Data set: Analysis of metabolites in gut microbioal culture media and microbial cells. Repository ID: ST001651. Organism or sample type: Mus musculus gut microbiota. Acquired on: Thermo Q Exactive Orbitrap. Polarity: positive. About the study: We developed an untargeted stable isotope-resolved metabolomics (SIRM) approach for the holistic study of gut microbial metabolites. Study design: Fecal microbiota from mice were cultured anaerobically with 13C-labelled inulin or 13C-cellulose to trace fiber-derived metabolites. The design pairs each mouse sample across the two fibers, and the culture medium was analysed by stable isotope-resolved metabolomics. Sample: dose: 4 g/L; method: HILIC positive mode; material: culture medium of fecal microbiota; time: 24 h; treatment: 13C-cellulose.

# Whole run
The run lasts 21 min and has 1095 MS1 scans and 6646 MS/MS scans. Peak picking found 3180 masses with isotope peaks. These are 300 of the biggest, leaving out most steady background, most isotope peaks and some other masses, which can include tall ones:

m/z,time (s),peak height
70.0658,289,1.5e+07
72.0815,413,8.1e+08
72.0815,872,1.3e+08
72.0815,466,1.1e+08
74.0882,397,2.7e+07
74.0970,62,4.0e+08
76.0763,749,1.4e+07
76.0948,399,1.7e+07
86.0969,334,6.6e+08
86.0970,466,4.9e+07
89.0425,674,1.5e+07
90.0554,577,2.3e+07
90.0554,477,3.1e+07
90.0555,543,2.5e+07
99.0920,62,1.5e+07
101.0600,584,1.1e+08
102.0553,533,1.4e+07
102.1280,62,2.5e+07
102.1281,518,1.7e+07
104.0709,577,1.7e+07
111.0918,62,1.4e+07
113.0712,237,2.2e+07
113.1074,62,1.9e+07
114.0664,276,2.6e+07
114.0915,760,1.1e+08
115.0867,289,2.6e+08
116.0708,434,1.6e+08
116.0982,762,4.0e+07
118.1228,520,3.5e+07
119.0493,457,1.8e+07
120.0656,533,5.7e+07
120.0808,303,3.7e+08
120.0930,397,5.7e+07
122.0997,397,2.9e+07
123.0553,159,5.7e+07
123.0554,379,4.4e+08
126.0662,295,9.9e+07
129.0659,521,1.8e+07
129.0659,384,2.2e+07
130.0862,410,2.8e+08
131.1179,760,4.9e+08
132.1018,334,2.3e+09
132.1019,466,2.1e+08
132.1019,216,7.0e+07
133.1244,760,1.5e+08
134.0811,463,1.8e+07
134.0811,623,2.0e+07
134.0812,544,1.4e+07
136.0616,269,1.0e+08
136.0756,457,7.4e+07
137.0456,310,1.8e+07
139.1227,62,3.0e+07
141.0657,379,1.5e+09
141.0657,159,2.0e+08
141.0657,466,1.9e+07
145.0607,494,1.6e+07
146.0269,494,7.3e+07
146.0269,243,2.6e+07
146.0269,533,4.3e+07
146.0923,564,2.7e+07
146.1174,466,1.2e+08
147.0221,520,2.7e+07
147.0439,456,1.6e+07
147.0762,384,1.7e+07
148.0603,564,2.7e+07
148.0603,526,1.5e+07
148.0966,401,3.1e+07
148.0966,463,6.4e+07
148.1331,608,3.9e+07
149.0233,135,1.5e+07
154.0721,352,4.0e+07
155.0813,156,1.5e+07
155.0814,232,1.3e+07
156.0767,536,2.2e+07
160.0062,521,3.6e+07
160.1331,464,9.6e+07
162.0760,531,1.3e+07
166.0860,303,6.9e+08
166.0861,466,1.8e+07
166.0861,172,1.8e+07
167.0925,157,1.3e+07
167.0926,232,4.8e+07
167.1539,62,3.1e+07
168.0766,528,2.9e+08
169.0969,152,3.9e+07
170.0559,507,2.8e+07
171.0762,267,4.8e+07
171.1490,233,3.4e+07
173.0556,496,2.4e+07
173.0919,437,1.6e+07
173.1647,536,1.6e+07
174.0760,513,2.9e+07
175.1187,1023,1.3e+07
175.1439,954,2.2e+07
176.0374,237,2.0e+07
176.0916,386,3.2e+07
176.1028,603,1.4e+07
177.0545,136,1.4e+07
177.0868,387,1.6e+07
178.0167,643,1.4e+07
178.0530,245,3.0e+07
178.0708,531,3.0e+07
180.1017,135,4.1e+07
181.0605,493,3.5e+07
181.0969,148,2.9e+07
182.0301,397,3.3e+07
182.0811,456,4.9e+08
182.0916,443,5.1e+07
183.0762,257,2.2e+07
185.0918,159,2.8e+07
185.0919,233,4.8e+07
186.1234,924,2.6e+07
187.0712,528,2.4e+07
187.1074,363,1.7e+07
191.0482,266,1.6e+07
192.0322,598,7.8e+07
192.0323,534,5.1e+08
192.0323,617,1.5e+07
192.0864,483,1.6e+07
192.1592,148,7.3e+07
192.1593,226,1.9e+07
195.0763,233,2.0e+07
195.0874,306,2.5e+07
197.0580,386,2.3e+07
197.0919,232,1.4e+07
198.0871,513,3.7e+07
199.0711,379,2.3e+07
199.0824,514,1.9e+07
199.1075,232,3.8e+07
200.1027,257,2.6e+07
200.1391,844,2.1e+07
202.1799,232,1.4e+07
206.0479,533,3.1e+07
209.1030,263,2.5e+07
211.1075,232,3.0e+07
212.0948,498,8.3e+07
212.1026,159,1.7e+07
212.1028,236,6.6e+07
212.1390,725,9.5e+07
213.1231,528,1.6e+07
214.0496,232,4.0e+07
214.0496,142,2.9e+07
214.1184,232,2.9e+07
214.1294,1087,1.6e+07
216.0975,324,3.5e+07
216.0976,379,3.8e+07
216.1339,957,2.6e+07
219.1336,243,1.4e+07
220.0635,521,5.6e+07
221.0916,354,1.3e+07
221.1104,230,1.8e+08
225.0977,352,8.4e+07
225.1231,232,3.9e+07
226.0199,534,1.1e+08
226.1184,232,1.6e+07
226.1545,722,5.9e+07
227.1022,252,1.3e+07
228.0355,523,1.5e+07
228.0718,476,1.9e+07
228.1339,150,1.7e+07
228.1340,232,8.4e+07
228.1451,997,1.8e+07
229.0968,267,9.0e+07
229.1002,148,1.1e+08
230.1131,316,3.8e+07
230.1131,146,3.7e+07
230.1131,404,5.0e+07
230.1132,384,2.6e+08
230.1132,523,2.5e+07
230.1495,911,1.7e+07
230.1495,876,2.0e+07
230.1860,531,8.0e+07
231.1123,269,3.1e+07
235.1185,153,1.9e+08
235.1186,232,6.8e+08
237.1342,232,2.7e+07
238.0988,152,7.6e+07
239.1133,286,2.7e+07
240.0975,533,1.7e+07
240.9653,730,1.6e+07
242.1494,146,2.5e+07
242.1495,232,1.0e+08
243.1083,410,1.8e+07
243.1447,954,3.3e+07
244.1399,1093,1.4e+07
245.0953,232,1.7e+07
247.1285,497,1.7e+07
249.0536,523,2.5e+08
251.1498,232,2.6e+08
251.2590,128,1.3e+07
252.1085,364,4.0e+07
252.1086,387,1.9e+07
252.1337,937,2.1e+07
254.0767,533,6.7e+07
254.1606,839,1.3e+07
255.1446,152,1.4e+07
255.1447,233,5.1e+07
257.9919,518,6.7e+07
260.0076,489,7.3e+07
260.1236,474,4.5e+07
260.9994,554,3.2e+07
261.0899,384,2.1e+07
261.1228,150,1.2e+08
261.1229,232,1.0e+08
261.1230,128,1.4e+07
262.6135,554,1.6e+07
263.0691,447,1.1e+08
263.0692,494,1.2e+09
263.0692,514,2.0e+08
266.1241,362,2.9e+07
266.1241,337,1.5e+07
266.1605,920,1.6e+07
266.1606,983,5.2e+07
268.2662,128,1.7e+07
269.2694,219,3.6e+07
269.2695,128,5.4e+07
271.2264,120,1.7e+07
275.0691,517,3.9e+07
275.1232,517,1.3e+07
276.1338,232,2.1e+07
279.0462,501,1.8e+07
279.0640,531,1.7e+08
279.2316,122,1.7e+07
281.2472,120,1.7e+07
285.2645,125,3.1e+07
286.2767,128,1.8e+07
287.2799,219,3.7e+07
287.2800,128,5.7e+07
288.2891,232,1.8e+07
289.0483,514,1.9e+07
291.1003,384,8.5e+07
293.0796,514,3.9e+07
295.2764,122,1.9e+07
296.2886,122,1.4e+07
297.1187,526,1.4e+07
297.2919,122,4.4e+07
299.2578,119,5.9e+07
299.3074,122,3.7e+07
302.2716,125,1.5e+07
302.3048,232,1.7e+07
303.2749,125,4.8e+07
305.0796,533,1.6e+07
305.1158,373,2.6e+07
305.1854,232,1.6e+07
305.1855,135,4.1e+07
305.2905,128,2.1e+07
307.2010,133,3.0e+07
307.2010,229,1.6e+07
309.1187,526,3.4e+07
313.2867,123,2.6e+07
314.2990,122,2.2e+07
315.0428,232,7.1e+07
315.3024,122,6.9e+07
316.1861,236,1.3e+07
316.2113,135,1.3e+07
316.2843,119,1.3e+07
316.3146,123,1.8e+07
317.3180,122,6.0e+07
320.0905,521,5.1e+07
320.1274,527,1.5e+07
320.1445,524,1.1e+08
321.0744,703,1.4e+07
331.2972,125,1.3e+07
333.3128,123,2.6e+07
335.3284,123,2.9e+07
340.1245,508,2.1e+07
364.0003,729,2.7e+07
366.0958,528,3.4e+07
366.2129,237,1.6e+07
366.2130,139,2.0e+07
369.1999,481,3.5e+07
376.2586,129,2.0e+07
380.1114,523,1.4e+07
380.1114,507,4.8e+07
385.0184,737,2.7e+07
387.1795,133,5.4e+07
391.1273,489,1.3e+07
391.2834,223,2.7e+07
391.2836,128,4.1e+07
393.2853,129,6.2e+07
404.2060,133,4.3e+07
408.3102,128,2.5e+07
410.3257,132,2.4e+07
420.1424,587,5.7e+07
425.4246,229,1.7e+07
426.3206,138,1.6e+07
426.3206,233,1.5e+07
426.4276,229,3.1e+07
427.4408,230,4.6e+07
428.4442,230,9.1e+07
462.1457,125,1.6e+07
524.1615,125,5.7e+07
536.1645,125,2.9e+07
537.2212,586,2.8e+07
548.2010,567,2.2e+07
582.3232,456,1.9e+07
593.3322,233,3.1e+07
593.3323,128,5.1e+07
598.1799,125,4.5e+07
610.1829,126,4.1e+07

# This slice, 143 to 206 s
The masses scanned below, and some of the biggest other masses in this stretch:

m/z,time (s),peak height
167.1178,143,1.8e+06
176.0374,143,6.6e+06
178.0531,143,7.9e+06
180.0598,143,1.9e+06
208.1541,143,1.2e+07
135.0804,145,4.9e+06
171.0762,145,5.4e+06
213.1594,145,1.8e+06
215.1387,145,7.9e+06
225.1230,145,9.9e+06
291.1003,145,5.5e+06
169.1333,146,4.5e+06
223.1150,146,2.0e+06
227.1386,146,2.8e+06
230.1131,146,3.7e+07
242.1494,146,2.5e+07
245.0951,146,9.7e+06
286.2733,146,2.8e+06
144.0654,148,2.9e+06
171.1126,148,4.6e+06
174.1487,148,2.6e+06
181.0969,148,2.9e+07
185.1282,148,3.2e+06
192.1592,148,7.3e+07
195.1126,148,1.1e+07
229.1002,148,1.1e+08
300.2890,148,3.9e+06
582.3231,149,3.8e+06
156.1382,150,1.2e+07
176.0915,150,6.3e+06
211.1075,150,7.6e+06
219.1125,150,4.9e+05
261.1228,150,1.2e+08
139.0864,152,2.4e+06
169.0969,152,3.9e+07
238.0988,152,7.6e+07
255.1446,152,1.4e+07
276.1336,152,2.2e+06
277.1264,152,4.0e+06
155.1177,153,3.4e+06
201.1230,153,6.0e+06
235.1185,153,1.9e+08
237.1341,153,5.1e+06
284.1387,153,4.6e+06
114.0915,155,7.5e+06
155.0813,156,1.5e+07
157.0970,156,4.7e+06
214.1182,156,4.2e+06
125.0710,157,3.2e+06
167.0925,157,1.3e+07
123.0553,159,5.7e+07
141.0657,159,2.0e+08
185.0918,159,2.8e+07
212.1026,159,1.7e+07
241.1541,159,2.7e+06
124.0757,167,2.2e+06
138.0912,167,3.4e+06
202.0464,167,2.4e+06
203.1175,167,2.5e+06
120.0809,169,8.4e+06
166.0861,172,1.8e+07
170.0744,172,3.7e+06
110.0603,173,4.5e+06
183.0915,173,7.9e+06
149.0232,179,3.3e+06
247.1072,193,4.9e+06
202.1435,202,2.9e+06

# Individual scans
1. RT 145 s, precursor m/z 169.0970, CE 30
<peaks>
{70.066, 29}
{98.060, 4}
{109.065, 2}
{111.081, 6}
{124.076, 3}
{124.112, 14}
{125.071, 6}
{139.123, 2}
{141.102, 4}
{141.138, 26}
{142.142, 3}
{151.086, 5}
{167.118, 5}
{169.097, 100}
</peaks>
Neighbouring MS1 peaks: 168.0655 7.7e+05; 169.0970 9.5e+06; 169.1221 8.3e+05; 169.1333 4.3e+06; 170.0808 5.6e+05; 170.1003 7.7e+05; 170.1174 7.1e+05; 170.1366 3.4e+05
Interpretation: Ion C8H13N2O2+, likely [M+H]+ of C8H12N2O2; structure open.
Peak assignments: 70.066: C4H8N+ loss of C4H5NO2 | 98.060: C5H8NO+ loss of C3H5NO | 109.065: C7H9O+ loss of CH4N2O | 111.081: C7H11O+ loss of CH2N2O | 124.076: C7H10NO+ loss of CH3NO | 125.071: C6H9N2O+ loss of C2H4O | 141.102: C7H13N2O+ loss of CO | 151.086: C8H11N2O+ loss of H2O | 169.097: C8H13N2O2+ precursor

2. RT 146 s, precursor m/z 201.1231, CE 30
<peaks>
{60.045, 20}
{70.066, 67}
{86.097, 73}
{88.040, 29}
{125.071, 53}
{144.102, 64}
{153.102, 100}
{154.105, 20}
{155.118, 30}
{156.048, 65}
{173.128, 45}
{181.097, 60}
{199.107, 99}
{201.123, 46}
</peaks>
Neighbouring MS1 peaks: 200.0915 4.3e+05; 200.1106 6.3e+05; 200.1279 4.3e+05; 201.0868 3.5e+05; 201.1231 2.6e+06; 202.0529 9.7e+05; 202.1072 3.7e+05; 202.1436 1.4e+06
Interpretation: Ion C9H17N2O3+, likely [M+H]+ of C9H16N2O3; structure open.
Peak assignments: 60.045: C2H6NO+ | 70.066: C4H8N+ | 86.097: C5H12N+ | 88.040: C3H6NO2+ | 125.071: C6H9N2O+ loss of C3H8O2 | 144.102: C7H14NO2+ loss of C2H3NO | 153.102: C8H13N2O+ loss of CH4O2 | 155.118: C8H15N2O+ loss of CH2O2 | 173.128: C8H17N2O2+ loss of CO | 201.123: C9H17N2O3+ precursor

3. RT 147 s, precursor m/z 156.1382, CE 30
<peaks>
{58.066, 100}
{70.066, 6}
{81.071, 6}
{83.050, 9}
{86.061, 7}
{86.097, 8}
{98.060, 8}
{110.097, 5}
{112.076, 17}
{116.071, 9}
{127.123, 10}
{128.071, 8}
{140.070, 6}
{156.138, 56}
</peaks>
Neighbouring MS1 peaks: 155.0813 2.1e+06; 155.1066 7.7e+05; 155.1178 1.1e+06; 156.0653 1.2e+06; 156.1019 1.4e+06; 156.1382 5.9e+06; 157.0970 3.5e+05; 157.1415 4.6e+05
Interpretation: Ion formula C9H18NO+; adduct and structure open. May be an in-source fragment.
Peak assignments: 58.066: C3H8N+ loss of C6H10O | 70.066: C4H8N+ loss of C5H10O | 81.071: C6H9+ loss of C3H9NO | 83.050: C5H7O+ loss of C4H11N | 86.061: C4H8NO+ loss of C5H10 | 86.097: C5H12N+ loss of C4H6O | 98.060: C5H8NO+ loss of C4H10 | 110.097: C7H12N+ loss of C2H6O | 112.076: C6H10NO+ loss of C3H8 | 156.138: C9H18NO+ precursor

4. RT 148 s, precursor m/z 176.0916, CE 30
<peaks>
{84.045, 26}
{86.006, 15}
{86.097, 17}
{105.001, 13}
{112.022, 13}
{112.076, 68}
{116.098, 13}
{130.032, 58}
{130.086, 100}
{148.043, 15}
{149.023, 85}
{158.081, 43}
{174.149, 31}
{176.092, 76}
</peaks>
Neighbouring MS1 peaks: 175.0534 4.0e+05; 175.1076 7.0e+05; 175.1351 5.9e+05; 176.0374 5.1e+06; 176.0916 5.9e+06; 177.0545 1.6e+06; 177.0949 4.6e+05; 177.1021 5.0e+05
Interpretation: Ion C7H14NO4+, likely [M+H]+ of C7H13NO4; structure open.
Peak assignments: 84.045: C4H6NO+ loss of C3H8O3 | 86.097: C5H12N+ loss of C2H2O4 | 112.076: C6H10NO+ loss of CH2O2 + H2O | 130.086: C6H12NO2+ loss of CH2O2 | 158.081: C7H12NO3+ loss of H2O | 176.092: C7H14NO4+ precursor

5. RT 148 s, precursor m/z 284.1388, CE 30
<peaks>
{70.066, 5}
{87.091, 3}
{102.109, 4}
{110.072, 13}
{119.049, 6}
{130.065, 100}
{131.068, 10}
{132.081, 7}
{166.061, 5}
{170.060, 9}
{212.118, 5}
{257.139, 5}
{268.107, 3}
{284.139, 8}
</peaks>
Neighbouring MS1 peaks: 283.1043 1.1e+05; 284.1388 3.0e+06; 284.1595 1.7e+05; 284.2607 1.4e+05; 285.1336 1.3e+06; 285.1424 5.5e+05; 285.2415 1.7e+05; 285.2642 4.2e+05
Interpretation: Formula C16H17N3O2, ion [M+H]+. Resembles cyclo(L-Trp-L-Pro) (O=C1NC(Cc2c[nH]c3ccccc23)C(=O)N2CCCC12) but not peak for peak; possibly an isomer. Class: Organic acids and derivatives > Carboxylic acids and derivatives.
Peak assignments: 130.065: C9H8N+ | 132.081: C9H10N+ | 170.060: C11H8NO+ | 284.139: C16H18N3O2+ precursor

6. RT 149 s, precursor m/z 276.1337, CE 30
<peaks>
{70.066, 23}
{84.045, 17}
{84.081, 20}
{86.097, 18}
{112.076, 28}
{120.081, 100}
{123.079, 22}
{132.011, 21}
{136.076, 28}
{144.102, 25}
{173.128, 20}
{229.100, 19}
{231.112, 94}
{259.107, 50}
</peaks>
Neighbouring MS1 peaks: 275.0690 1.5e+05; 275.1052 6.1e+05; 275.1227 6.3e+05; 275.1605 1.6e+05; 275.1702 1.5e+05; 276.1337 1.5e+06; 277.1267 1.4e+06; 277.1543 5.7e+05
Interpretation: Best ion formula, uncertain: C14H18N3O3+.
Peak assignments: 70.066: C4H8N+ | 84.045: C4H6NO+ | 84.081: C5H10N+ | 86.097: C5H12N+ | 112.076: C6H10NO+ | 120.081: C8H10N+ | 123.079: C6H9N3+• | 136.076: C8H10NO+ | 144.102: C7H14NO2+ | 231.112: C13H15N2O2+ loss of CH3NO | 259.107: C14H15N2O3+ loss of NH3

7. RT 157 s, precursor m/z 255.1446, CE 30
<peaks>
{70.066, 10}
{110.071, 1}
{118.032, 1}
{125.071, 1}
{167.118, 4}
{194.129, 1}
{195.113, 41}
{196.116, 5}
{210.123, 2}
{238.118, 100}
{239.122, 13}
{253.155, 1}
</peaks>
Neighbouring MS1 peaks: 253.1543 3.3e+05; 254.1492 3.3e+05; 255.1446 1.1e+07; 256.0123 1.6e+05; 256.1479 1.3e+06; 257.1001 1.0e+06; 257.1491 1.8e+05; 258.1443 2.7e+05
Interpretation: Ion C11H19N4O3+, likely [M+H]+ of C11H18N4O3; structure open.
Peak assignments: 70.066: C4H8N+ | 195.113: C10H15N2O2+ loss of CH4N2O | 238.118: C11H16N3O3+ loss of NH3
Chance of each structure for C11H18N4O3 [M+H]+: NC(=O)NCCCC1NC(=O)C2CCCN2C1=O (in silico) (0.20) | something else (0.80)

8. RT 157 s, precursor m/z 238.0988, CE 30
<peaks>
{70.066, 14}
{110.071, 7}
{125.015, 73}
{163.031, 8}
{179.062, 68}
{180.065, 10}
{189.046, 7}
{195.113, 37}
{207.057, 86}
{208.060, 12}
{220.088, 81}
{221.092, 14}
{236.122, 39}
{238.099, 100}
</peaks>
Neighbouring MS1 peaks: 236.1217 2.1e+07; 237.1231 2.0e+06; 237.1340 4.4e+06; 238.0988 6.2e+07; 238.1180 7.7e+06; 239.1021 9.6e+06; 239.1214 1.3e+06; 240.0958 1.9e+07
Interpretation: [M+H]+ of C13H16ClNO: Ketamine, CNC1(c2ccccc2Cl)CCCCC1=O. Likely class: Benzene and substituted derivatives.
Peak assignments: 70.066: C4H8N+ | 125.015: C7H6Cl+ chlorobenzyl | 163.031: C10H8Cl+ loss of C3H9NO | 179.062: C11H12Cl+ loss of C2H5NO | 189.046: C12H10Cl+ | 207.057: C12H12ClO+ loss of CH5N | 220.088: C13H15ClN+ loss of H2O | 238.099: C13H17ClNO+ precursor
Chance of each structure for C13H16ClNO [M+H]+: Ketamine, CNC1(c2ccccc2Cl)CCCCC1=O (0.95) | something else (0.05)

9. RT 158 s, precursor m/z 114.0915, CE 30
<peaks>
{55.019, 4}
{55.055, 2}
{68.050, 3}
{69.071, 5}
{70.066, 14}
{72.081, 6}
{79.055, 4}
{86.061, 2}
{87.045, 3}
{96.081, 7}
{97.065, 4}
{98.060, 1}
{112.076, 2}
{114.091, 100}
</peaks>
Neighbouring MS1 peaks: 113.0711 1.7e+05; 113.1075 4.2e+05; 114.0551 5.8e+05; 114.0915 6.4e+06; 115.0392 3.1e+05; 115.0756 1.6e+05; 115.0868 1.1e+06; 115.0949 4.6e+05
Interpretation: Ion formula C6H12NO+; adduct and structure open.
Peak assignments: 55.019: C3H3O+ loss of C3H9N | 55.055: C4H7+ loss of C2H5NO | 68.050: C4H6N+ loss of C2H6O | 69.071: C5H9+ loss of CH3NO | 70.066: C4H8N+ loss of C2H4O | 72.081: C4H10N+ loss of C2H2O | 79.055: C6H7+ loss of H2O + NH3 | 86.061: C4H8NO+ loss of C2H4 | 96.081: C6H10N+ loss of H2O | 97.065: C6H9O+ loss of NH3 | 98.060: C5H8NO+ loss of CH4 | 114.091: C6H12NO+ precursor

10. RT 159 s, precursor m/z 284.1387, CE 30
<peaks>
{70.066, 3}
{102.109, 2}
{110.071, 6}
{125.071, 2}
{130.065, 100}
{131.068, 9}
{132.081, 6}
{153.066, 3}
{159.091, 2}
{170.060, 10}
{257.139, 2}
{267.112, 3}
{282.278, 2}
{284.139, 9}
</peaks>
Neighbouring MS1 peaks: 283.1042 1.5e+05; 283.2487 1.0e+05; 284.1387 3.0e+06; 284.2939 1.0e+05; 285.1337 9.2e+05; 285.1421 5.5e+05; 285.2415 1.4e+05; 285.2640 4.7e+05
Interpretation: Putatively cyclo(L-Trp-L-Pro) (C16H17N3O2, [M+H]+): O=C1NC(Cc2c[nH]c3ccccc23)C(=O)N2CCCC12 Isomers are not excluded. Compound class: Organic acids and derivatives / Carboxylic acids and derivatives.
Peak assignments: 125.071: C6H9N2O+ | 130.065: C9H8N+ indolylmethyl (quinolinium) | 132.081: C9H10N+ from *Cc1c[nH]c2ccccc12 | 153.066: C7H9N2O2+ from *C1NC(=O)C2CCCN2C1=O | 159.091: C10H11N2+ tryptophan immonium | 170.060: C11H8NO+ | 284.139: C16H18N3O2+ precursor

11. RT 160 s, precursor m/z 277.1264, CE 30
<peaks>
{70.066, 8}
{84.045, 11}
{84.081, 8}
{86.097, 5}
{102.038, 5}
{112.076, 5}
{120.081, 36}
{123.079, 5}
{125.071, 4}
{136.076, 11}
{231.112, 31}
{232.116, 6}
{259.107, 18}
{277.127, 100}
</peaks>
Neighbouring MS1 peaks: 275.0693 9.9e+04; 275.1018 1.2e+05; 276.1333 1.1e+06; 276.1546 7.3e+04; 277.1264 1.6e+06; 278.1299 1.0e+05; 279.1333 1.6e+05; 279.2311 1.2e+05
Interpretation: Comes out with scan 7, and the two masses fit one molecule, C11H18N4O3, as [M+H]+ there and [M+Na]+ here. So this ion is probably C11H18N4NaO3+.
Peak assignments: 70.066: C4H8N+ | 84.045: C4H6NO+ | 84.081: C5H10N+ | 86.097: C5H12N+ | 112.076: C6H10NO+ | 120.081: C8H10N+ | 123.079: C6H12NaO+ | 125.071: C6H9N2O+ | 136.076: C8H10NO+ | 277.127: C11H18N4NaO3+ precursor

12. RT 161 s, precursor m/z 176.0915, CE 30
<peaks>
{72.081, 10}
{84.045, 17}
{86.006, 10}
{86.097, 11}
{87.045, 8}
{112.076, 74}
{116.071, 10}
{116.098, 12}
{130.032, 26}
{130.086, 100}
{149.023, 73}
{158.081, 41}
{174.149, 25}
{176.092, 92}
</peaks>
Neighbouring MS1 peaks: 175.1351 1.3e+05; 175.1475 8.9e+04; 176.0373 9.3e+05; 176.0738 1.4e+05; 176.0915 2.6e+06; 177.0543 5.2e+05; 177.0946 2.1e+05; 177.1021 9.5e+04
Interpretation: Ion C7H14NO4+, likely [M+H]+ of C7H13NO4; structure open. Likely class: Carboxylic acids and derivatives.
Peak assignments: 72.081: C4H10N+ | 84.045: C4H6NO+ loss of C3H8O3 | 86.097: C5H12N+ loss of C2H2O4 | 87.045: C4H7O2+ loss of C3H7NO2 | 112.076: C6H10NO+ loss of CH2O2 + H2O | 116.071: C5H10NO2+ loss of C2H4O2 | 130.086: C6H12NO2+ loss of CH2O2 | 158.081: C7H12NO3+ loss of H2O | 176.092: C7H14NO4+ precursor

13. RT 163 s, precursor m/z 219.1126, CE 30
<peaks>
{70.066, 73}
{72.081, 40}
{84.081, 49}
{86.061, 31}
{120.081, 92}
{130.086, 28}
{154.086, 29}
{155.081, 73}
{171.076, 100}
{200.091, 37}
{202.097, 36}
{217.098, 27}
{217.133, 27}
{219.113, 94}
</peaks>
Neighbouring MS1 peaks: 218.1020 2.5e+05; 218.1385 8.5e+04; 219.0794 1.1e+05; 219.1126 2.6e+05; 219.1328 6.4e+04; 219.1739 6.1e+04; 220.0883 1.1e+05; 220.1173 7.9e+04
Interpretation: Best ion formula, uncertain: C12H15N2O2+. The spectrum may be mixed.
Peak assignments: 70.066: C4H8N+ | 72.081: C4H10N+ | 84.081: C5H10N+ | 86.061: C4H8NO+ | 120.081: C8H10N+ loss of C4H5NO2 | 130.086: C6H12NO2+ loss of C6H3N | 154.086: C8H12NO2+ loss of C4H3N | 155.081: C7H11N2O2+ loss of C5H4 | 219.113: C12H15N2O2+ precursor

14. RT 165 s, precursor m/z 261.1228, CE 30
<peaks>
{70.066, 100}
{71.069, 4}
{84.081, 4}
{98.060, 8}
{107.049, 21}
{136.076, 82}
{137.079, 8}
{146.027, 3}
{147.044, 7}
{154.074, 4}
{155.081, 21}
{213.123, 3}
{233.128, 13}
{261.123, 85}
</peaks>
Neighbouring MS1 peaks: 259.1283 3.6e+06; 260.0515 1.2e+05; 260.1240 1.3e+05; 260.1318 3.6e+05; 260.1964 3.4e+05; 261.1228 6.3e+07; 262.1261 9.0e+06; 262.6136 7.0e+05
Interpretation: Putatively cyclo(tyrosyl-prolyl) (C14H16N2O3, [M+H]+): OC1=NC(Cc2ccc(O)cc2)C(=O)N2CCCC12 A positional isomer or stereoisomer could give the same spectrum.
Peak assignments: 70.066: C4H8N+ pyrrolinium (proline/pyrrolidine immonium) | 98.060: C5H8NO+ | 107.049: C7H7O+ hydroxybenzyl | 136.076: C8H10NO+ tyrosine immonium | 147.044: C9H7O2+ | 155.081: C7H11N2O2+ from *C1N=C(O)C2CCCN2C1=O | 233.128: C13H17N2O2+ loss of CO | 261.123: C14H17N2O3+ precursor

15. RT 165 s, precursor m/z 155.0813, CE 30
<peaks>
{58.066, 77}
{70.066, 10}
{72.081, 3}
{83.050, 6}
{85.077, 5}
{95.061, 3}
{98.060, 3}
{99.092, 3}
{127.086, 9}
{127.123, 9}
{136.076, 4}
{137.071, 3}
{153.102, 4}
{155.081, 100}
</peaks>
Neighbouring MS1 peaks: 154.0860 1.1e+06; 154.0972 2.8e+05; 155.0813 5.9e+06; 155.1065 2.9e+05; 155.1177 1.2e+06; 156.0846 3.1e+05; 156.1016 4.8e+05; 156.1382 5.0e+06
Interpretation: Ion formula C7H11N2O2+; adduct and structure open.
Peak assignments: 58.066: C3H8N+ loss of C4H3NO2 | 70.066: C4H8N+ loss of C3H3NO2 | 72.081: C4H10N+ loss of C3HNO2 | 83.050: C5H7O+ loss of C2H4N2O | 85.077: C4H9N2+ loss of C3H2O2 | 127.086: C6H11N2O+ loss of CO | 137.071: C7H9N2O+ loss of H2O | 155.081: C7H11N2O2+ precursor

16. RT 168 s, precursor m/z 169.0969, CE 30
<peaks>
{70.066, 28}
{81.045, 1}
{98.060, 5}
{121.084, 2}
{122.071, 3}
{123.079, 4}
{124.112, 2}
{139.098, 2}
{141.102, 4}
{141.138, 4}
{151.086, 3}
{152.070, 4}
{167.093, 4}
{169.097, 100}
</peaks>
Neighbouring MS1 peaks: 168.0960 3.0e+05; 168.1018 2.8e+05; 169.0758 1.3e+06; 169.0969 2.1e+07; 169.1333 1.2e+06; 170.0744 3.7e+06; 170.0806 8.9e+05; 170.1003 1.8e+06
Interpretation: Tentatively Cyclo(-Ala-Pro), CC1N=C(O)C2CCCN2C1=O (C8H12N2O2, [M+H]+). Likely class: Carboxylic acids and derivatives.
Peak assignments: 70.066: C4H8N+ loss of C4H5NO2 | 81.045: C4H5N2+ loss of C4H8O2 | 98.060: C5H8NO+ loss of C3H5NO | 141.102: C7H13N2O+ loss of CO | 151.086: C8H11N2O+ loss of H2O | 152.070: C8H10NO2+ loss of NH3 | 169.097: C8H13N2O2+ precursor
Chance of each structure for C8H12N2O2 [M+H]+: Cyclo(-Ala-Pro), CC1N=C(O)C2CCCN2C1=O (0.68) | something else (0.32)

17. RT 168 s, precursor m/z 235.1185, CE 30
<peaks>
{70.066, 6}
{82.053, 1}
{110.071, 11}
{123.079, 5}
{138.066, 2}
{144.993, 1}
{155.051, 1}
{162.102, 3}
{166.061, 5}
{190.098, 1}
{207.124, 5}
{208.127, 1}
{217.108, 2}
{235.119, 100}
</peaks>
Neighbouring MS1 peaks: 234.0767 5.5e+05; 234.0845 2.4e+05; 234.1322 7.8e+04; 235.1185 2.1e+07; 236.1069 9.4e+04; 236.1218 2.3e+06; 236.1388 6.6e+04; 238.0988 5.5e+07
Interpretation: Level 2: Cyclo(his-pro) | C11H14N4O2 | [M+H]+ | O=C1NC(Cc2cnc[nH]2)C(=O)N2CCCC12.
Peak assignments: 70.066: C4H8N+ pyrrolinium (proline/pyrrolidine immonium) | 110.071: C5H8N3+ histidine immonium | 138.066: C6H8N3O+ loss of C5H7NO | 162.102: C9H12N3+ loss of C2H3NO2 | 166.061: C7H8N3O2+ loss of C4H7N | 190.098: C10H12N3O+ loss of CH3NO | 207.124: C10H15N4O+ loss of CO | 217.108: C11H13N4O+ loss of H2O | 235.119: C11H15N4O2+ precursor

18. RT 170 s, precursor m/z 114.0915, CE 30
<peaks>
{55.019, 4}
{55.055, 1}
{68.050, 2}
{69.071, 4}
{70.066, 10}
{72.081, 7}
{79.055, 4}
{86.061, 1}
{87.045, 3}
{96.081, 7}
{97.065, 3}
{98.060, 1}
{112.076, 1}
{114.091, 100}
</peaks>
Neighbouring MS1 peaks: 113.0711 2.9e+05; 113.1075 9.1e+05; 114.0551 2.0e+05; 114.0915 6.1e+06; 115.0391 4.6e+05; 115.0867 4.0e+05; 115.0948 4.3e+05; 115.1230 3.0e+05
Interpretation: Ion formula C6H12NO+; adduct and structure open.
Peak assignments: 55.019: C3H3O+ loss of C3H9N | 55.055: C4H7+ loss of C2H5NO | 68.050: C4H6N+ loss of C2H6O | 69.071: C5H9+ loss of CH3NO | 70.066: C4H8N+ loss of C2H4O | 72.081: C4H10N+ loss of C2H2O | 79.055: C6H7+ loss of H2O + NH3 | 86.061: C4H8NO+ loss of C2H4 | 96.081: C6H10N+ loss of H2O | 97.065: C6H9O+ loss of NH3 | 98.060: C5H8NO+ loss of CH4 | 114.091: C6H12NO+ precursor

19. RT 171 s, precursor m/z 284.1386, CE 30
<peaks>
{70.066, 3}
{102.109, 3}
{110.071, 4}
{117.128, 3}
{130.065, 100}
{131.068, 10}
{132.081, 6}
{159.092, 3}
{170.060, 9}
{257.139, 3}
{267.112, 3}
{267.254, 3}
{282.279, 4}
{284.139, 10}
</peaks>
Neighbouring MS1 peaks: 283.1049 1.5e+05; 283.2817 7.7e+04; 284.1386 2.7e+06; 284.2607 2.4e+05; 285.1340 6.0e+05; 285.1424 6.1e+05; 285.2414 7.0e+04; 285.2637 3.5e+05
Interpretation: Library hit: cyclo(L-Trp-L-Pro); C16H17N3O2; [M+H]+; c1ccc2[nH]cc(CC3NC(=O)C4CCCN4C3=O)c2c1. Class: Organic acids and derivatives > Carboxylic acids and derivatives.
Peak assignments: 130.065: C9H8N+ indolylmethyl (quinolinium) | 132.081: C9H10N+ from *Cc1c[nH]c2ccccc12 | 159.092: C10H11N2+ tryptophan immonium | 170.060: C11H8NO+ | 284.139: C16H18N3O2+ precursor

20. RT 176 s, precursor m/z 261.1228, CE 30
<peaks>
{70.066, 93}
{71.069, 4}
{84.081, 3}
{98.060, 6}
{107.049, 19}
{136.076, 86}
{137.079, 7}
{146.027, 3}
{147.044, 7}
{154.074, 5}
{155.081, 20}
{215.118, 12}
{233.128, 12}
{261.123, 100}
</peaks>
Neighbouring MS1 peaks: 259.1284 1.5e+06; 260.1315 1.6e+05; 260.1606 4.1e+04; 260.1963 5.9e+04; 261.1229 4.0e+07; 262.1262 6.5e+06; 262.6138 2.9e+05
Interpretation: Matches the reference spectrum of cyclo(tyrosyl-prolyl). Formula C14H16N2O3, ion [M+H]+, structure O=C1C(Cc2ccc(O)cc2)N=C(O)C2CCCN12.
Peak assignments: 70.066: C4H8N+ pyrrolinium (proline/pyrrolidine immonium) | 98.060: C5H8NO+ | 107.049: C7H7O+ hydroxybenzyl | 136.076: C8H10NO+ tyrosine immonium | 147.044: C9H7O2+ | 155.081: C7H11N2O2+ from *C1N=C(O)C2CCCN2C1=O | 233.128: C13H17N2O2+ loss of CO | 261.123: C14H17N2O3+ precursor

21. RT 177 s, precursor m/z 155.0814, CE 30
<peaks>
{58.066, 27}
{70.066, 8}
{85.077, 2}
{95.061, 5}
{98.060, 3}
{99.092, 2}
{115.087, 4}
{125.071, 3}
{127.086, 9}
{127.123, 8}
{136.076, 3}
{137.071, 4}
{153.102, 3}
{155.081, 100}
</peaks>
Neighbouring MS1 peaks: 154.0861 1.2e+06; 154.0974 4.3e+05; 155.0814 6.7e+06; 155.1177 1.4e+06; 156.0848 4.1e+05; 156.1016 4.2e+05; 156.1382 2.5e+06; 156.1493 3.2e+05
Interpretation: Ion C7H11N2O2+, likely [M+H]+ of C7H10N2O2; structure open.
Peak assignments: 58.066: C3H8N+ loss of C4H3NO2 | 70.066: C4H8N+ loss of C3H3NO2 | 85.077: C4H9N2+ loss of C3H2O2 | 95.061: C5H7N2+ loss of C2H4O2 | 98.060: C5H8NO+ loss of C2H3NO | 99.092: C5H11N2+ loss of C2O2 | 125.071: C6H9N2O+ loss of CH2O | 127.086: C6H11N2O+ loss of CO | 137.071: C7H9N2O+ loss of H2O | 155.081: C7H11N2O2+ precursor
Chance of each structure for C7H10N2O2 [M+H]+: Cyclo-prolylglycine, O=C1NCC(=O)N2CCCC12 (0.20) | something else (0.80)

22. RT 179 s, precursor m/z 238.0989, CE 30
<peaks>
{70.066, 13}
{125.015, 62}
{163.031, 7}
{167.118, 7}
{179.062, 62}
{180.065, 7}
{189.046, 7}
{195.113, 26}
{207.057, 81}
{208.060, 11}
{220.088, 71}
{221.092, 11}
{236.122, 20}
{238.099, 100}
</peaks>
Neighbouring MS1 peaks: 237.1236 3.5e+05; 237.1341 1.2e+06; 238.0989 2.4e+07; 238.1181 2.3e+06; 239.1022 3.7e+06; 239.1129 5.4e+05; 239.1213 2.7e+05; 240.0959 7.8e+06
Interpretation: [M+H]+ of C13H16ClNO: Ketamine, CNC1(c2ccccc2Cl)CCCCC1=O. Likely class: Benzene and substituted derivatives.
Peak assignments: 70.066: C4H8N+ | 125.015: C7H6Cl+ chlorobenzyl | 163.031: C10H8Cl+ loss of C3H9NO | 179.062: C11H12Cl+ loss of C2H5NO | 189.046: C12H10Cl+ | 207.057: C12H12ClO+ loss of CH5N | 220.088: C13H15ClN+ loss of H2O | 238.099: C13H17ClNO+ precursor
Chance of each structure for C13H16ClNO [M+H]+: Ketamine, CNC1(c2ccccc2Cl)CCCCC1=O (0.96) | something else (0.04)

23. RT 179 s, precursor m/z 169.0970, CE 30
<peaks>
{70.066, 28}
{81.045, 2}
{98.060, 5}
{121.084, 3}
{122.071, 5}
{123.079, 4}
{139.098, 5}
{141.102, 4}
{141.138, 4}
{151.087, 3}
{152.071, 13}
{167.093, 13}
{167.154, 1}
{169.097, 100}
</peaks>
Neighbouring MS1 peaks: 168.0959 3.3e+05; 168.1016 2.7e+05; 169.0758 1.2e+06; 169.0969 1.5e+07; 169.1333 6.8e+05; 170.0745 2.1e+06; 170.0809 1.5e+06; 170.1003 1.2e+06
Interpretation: Ion C8H13N2O2+, likely [M+H]+ of C8H12N2O2; structure open.
Peak assignments: 70.066: C4H8N+ loss of C4H5NO2 | 81.045: C4H5N2+ loss of C4H8O2 | 98.060: C5H8NO+ loss of C3H5NO | 141.102: C7H13N2O+ loss of CO | 151.087: C8H11N2O+ loss of H2O | 152.071: C8H10NO2+ loss of NH3 | 169.097: C8H13N2O2+ precursor
Chance of each structure for C8H12N2O2 [M+H]+: Cyclo(-Ala-Pro), CC1N=C(O)C2CCCN2C1=O (0.18) | N-prop-2-enoylpyrrolidine-2-carboxamide, C=CC(=O)NC(=O)C1CCCN1 (0.17) | something else (0.65)

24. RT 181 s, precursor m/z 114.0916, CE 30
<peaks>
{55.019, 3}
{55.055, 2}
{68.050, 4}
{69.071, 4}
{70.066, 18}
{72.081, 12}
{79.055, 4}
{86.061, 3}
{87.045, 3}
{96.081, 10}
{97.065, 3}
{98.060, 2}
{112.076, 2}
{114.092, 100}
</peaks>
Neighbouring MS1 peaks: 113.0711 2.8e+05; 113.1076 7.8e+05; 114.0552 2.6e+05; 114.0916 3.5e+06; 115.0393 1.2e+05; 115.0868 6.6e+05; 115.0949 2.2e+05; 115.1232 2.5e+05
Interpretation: Ion formula C6H12NO+; adduct and structure open.
Peak assignments: 55.019: C3H3O+ loss of C3H9N | 55.055: C4H7+ loss of C2H5NO | 68.050: C4H6N+ loss of C2H6O | 69.071: C5H9+ loss of CH3NO | 70.066: C4H8N+ loss of C2H4O | 72.081: C4H10N+ loss of C2H2O | 79.055: C6H7+ loss of H2O + NH3 | 86.061: C4H8NO+ loss of C2H4 | 96.081: C6H10N+ loss of H2O | 97.065: C6H9O+ loss of NH3 | 98.060: C5H8NO+ loss of CH4 | 114.092: C6H12NO+ precursor

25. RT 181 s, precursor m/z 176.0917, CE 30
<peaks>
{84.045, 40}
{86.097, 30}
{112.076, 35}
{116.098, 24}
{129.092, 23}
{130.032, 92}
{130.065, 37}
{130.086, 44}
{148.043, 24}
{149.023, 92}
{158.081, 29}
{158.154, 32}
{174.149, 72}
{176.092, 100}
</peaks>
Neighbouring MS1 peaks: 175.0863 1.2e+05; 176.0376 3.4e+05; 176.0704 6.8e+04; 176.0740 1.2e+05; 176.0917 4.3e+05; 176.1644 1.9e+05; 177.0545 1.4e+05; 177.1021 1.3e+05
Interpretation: Best ion formula, uncertain: C7H14NO4+. The spectrum may be mixed.

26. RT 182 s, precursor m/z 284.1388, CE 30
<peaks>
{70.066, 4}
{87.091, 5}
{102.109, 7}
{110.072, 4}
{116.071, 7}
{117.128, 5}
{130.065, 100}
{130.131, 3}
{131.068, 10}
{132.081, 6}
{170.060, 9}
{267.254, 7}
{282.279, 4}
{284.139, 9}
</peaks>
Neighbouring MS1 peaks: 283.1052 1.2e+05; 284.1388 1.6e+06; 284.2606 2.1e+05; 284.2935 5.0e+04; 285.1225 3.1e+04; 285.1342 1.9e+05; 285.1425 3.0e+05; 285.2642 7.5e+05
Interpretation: Formula C16H17N3O2, ion [M+H]+. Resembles cyclo(L-Trp-L-Pro) (N1C(=O)C2CCCN2C(=O)C1Cc1c[nH]c2ccccc12) but not peak for peak; possibly an isomer.
Peak assignments: 130.065: C9H8N+ | 132.081: C9H10N+ | 170.060: C11H8NO+ | 284.139: C16H18N3O2+ precursor

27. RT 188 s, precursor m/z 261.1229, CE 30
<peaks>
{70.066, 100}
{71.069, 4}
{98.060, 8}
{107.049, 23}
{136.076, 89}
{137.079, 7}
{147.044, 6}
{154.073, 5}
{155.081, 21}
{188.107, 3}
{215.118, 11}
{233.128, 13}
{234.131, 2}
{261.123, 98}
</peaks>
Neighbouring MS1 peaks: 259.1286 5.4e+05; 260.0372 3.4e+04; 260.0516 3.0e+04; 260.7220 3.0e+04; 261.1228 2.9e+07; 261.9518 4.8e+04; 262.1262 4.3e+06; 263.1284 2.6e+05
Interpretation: Neutral formula C14H16N2O3 ([M+H]+); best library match cyclo(tyrosyl-prolyl), SMILES O=C1C(Cc2ccc(O)cc2)N=C(O)C2CCCN12. Compound class: Carboxylic acids and derivatives.
Peak assignments: 70.066: C4H8N+ pyrrolinium (proline/pyrrolidine immonium) | 98.060: C5H8NO+ | 107.049: C7H7O+ hydroxybenzyl | 136.076: C8H10NO+ tyrosine immonium | 147.044: C9H7O2+ | 155.081: C7H11N2O2+ from *C1N=C(O)C2CCCN2C1=O | 188.107: C12H14NO+ loss of C2H3NO2 | 233.128: C13H17N2O2+ loss of CO | 261.123: C14H17N2O3+ precursor

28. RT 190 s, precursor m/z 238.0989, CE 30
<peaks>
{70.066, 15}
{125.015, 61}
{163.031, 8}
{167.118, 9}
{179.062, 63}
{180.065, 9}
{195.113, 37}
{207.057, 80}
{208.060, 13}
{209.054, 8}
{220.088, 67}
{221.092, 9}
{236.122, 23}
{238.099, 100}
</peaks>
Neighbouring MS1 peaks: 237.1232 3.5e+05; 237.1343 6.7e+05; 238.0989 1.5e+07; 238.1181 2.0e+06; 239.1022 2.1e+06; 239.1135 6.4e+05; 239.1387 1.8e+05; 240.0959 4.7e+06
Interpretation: [M+H]+ of C13H16ClNO: Ketamine, CNC1(c2ccccc2Cl)CCCCC1=O. Likely class: Benzene and substituted derivatives.
Peak assignments: 70.066: C4H8N+ | 125.015: C7H6Cl+ chlorobenzyl | 163.031: C10H8Cl+ loss of C3H9NO | 179.062: C11H12Cl+ loss of C2H5NO | 207.057: C12H12ClO+ loss of CH5N | 220.088: C13H15ClN+ loss of H2O | 238.099: C13H17ClNO+ precursor
Chance of each structure for C13H16ClNO [M+H]+: Ketamine, CNC1(c2ccccc2Cl)CCCCC1=O (0.96) | something else (0.04)

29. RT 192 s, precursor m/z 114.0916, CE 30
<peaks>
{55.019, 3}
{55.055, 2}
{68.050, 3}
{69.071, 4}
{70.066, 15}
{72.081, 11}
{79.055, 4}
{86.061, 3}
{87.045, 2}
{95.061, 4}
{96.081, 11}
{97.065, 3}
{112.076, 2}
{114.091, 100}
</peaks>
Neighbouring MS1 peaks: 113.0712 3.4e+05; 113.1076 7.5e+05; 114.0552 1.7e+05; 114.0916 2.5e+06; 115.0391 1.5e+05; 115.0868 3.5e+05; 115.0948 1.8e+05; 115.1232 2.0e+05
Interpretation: Ion formula C6H12NO+; adduct and structure open.
Peak assignments: 55.019: C3H3O+ loss of C3H9N | 55.055: C4H7+ loss of C2H5NO | 68.050: C4H6N+ loss of C2H6O | 69.071: C5H9+ loss of CH3NO | 70.066: C4H8N+ loss of C2H4O | 72.081: C4H10N+ loss of C2H2O | 79.055: C6H7+ loss of H2O + NH3 | 86.061: C4H8NO+ loss of C2H4 | 96.081: C6H10N+ loss of H2O | 97.065: C6H9O+ loss of NH3 | 114.091: C6H12NO+ precursor

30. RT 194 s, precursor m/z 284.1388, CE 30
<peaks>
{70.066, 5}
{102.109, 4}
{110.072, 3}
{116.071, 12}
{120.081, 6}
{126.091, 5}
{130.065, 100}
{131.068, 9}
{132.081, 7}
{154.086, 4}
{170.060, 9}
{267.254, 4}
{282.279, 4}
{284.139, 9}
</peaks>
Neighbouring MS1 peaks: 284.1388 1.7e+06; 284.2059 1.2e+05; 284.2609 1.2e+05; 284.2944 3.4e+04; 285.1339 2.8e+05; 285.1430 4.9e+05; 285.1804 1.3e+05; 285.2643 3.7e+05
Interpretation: Level 3: C16H17N3O2 | [M+H]+ | cyclo(L-Trp-L-Pro) or isomer | O=C1NC(Cc2c[nH]c3ccccc23)C(=O)N2CCCC12.
Peak assignments: 130.065: C9H8N+ | 132.081: C9H10N+ | 170.060: C11H8NO+ | 284.139: C16H18N3O2+ precursor

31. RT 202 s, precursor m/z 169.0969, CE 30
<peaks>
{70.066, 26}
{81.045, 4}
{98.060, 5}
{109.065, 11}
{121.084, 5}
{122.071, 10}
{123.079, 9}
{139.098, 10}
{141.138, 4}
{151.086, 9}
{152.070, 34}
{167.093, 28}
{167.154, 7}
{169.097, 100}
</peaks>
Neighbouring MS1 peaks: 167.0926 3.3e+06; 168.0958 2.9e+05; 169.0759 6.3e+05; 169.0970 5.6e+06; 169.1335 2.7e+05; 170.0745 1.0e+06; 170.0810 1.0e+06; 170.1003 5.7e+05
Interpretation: Ion C8H13N2O2+, likely [M+H]+ of C8H12N2O2; structure open.
Peak assignments: 70.066: C4H8N+ loss of C4H5NO2 | 81.045: C4H5N2+ loss of C4H8O2 | 98.060: C5H8NO+ loss of C3H5NO | 109.065: C7H9O+ loss of CH4N2O | 151.086: C8H11N2O+ loss of H2O | 152.070: C8H10NO2+ loss of NH3 | 169.097: C8H13N2O2+ precursor
Chance of each structure for C8H12N2O2 [M+H]+: Cyclo(-Ala-Pro), CC1N=C(O)C2CCCN2C1=O (0.18) | N-prop-2-enoylpyrrolidine-2-carboxamide, C=CC(=O)NC(=O)C1CCCN1 (0.17) | something else (0.65)

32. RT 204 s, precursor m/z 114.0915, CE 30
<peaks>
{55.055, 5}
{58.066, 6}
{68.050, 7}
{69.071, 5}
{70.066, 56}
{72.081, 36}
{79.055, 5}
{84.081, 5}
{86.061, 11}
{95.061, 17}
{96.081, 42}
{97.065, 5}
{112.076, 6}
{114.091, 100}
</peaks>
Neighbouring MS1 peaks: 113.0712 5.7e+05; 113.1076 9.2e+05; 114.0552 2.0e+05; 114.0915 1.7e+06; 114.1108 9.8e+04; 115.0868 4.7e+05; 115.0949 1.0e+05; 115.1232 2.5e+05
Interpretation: Ion formula C6H12NO+; adduct and structure open.
Peak assignments: 55.055: C4H7+ loss of C2H5NO | 58.066: C3H8N+ loss of C3H4O | 68.050: C4H6N+ loss of C2H6O | 69.071: C5H9+ loss of CH3NO | 70.066: C4H8N+ loss of C2H4O | 72.081: C4H10N+ loss of C2H2O | 79.055: C6H7+ loss of H2O + NH3 | 84.081: C5H10N+ loss of CH2O | 86.061: C4H8NO+ loss of C2H4 | 96.081: C6H10N+ loss of H2O | 114.091: C6H12NO+ precursor

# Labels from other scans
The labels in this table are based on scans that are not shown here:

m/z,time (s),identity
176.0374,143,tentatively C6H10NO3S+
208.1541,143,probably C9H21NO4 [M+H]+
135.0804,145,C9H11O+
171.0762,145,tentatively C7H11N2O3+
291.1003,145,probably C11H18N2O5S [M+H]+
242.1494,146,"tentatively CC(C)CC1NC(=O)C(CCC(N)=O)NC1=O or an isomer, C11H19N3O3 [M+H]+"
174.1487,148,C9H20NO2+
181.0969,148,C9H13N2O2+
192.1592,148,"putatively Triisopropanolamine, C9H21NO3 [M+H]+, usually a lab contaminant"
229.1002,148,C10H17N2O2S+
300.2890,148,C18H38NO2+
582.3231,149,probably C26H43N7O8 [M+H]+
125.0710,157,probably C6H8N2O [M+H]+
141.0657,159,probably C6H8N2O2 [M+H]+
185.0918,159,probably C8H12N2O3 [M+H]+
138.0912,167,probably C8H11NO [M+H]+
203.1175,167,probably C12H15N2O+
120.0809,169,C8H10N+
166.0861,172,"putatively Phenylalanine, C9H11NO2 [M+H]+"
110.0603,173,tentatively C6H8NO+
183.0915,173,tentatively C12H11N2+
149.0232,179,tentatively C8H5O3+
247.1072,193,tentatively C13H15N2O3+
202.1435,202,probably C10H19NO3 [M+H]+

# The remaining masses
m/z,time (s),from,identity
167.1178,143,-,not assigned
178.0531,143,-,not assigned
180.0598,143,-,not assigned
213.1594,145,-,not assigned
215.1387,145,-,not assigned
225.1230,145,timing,probably [M+H-NH3]+ of the molecule that gives 242.1494 (tentatively CC(C)CC1NC(=O)C(CCC(N)=O)NC1=O or an isomer)
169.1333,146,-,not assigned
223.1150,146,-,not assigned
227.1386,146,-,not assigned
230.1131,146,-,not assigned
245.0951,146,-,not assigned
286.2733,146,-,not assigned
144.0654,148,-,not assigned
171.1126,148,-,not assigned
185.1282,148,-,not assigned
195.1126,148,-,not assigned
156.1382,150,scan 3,C9H18NO+
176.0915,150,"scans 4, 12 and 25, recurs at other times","probably C7H13NO4 [M+H]+ (perhaps background, or a peak's tail)"
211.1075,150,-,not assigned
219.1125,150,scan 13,tentatively C12H15N2O2+ (the spectrum may be mixed)
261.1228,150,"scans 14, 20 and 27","putatively cyclo(tyrosyl-prolyl), C14H16N2O3 [M+H]+"
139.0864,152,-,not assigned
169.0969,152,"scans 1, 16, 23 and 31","tentatively Cyclo(-Ala-Pro), C8H12N2O2 [M+H]+"
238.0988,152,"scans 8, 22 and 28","Ketamine, C13H16ClNO [M+H]+"
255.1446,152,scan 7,probably C11H18N4O3 [M+H]+
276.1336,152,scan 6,tentatively C14H18N3O3+
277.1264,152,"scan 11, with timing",probably [M+Na]+ of the molecule that gives 255.1446 (C11H18N4O3)
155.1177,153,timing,probably an in-source fragment of the molecule that gives 201.1230 (C9H16N2O3)
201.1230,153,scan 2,probably C9H16N2O3 [M+H]+
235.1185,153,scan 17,"putatively Cyclo(his-pro), C11H14N4O2 [M+H]+"
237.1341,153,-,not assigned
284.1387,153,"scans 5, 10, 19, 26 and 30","putatively cyclo(L-Trp-L-Pro), C16H17N3O2 [M+H]+"
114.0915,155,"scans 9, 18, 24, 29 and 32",C6H12NO+
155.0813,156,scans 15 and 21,probably C7H10N2O2 [M+H]+
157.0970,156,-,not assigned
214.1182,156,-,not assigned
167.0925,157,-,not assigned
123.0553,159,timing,probably [M+H-H2O]+ of the molecule that gives 141.0657 (C6H8N2O2)
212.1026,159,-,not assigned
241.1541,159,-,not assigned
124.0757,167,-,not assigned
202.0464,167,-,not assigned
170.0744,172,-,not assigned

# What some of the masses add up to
- At 146 s, 2 masses probably come from one molecule, tentatively CC(C)CC1NC(=O)C(CCC(N)=O)NC1=O or an isomer (C11H19N3O3): 242.1494 [M+H]+ and 225.1230 [M+H-NH3]+.
- At 152 s, 2 masses probably come from one molecule, C11H18N4O3: 255.1446 [M+H]+ and 277.1264 [M+Na]+.
- At 153 s, 2 masses probably come from one molecule, C9H16N2O3: 201.1230 [M+H]+ and 155.1177 fragment.
- At 159 s, 2 masses probably come from one molecule, C6H8N2O2: 141.0657 [M+H]+ and 123.0553 [M+H-H2O]+.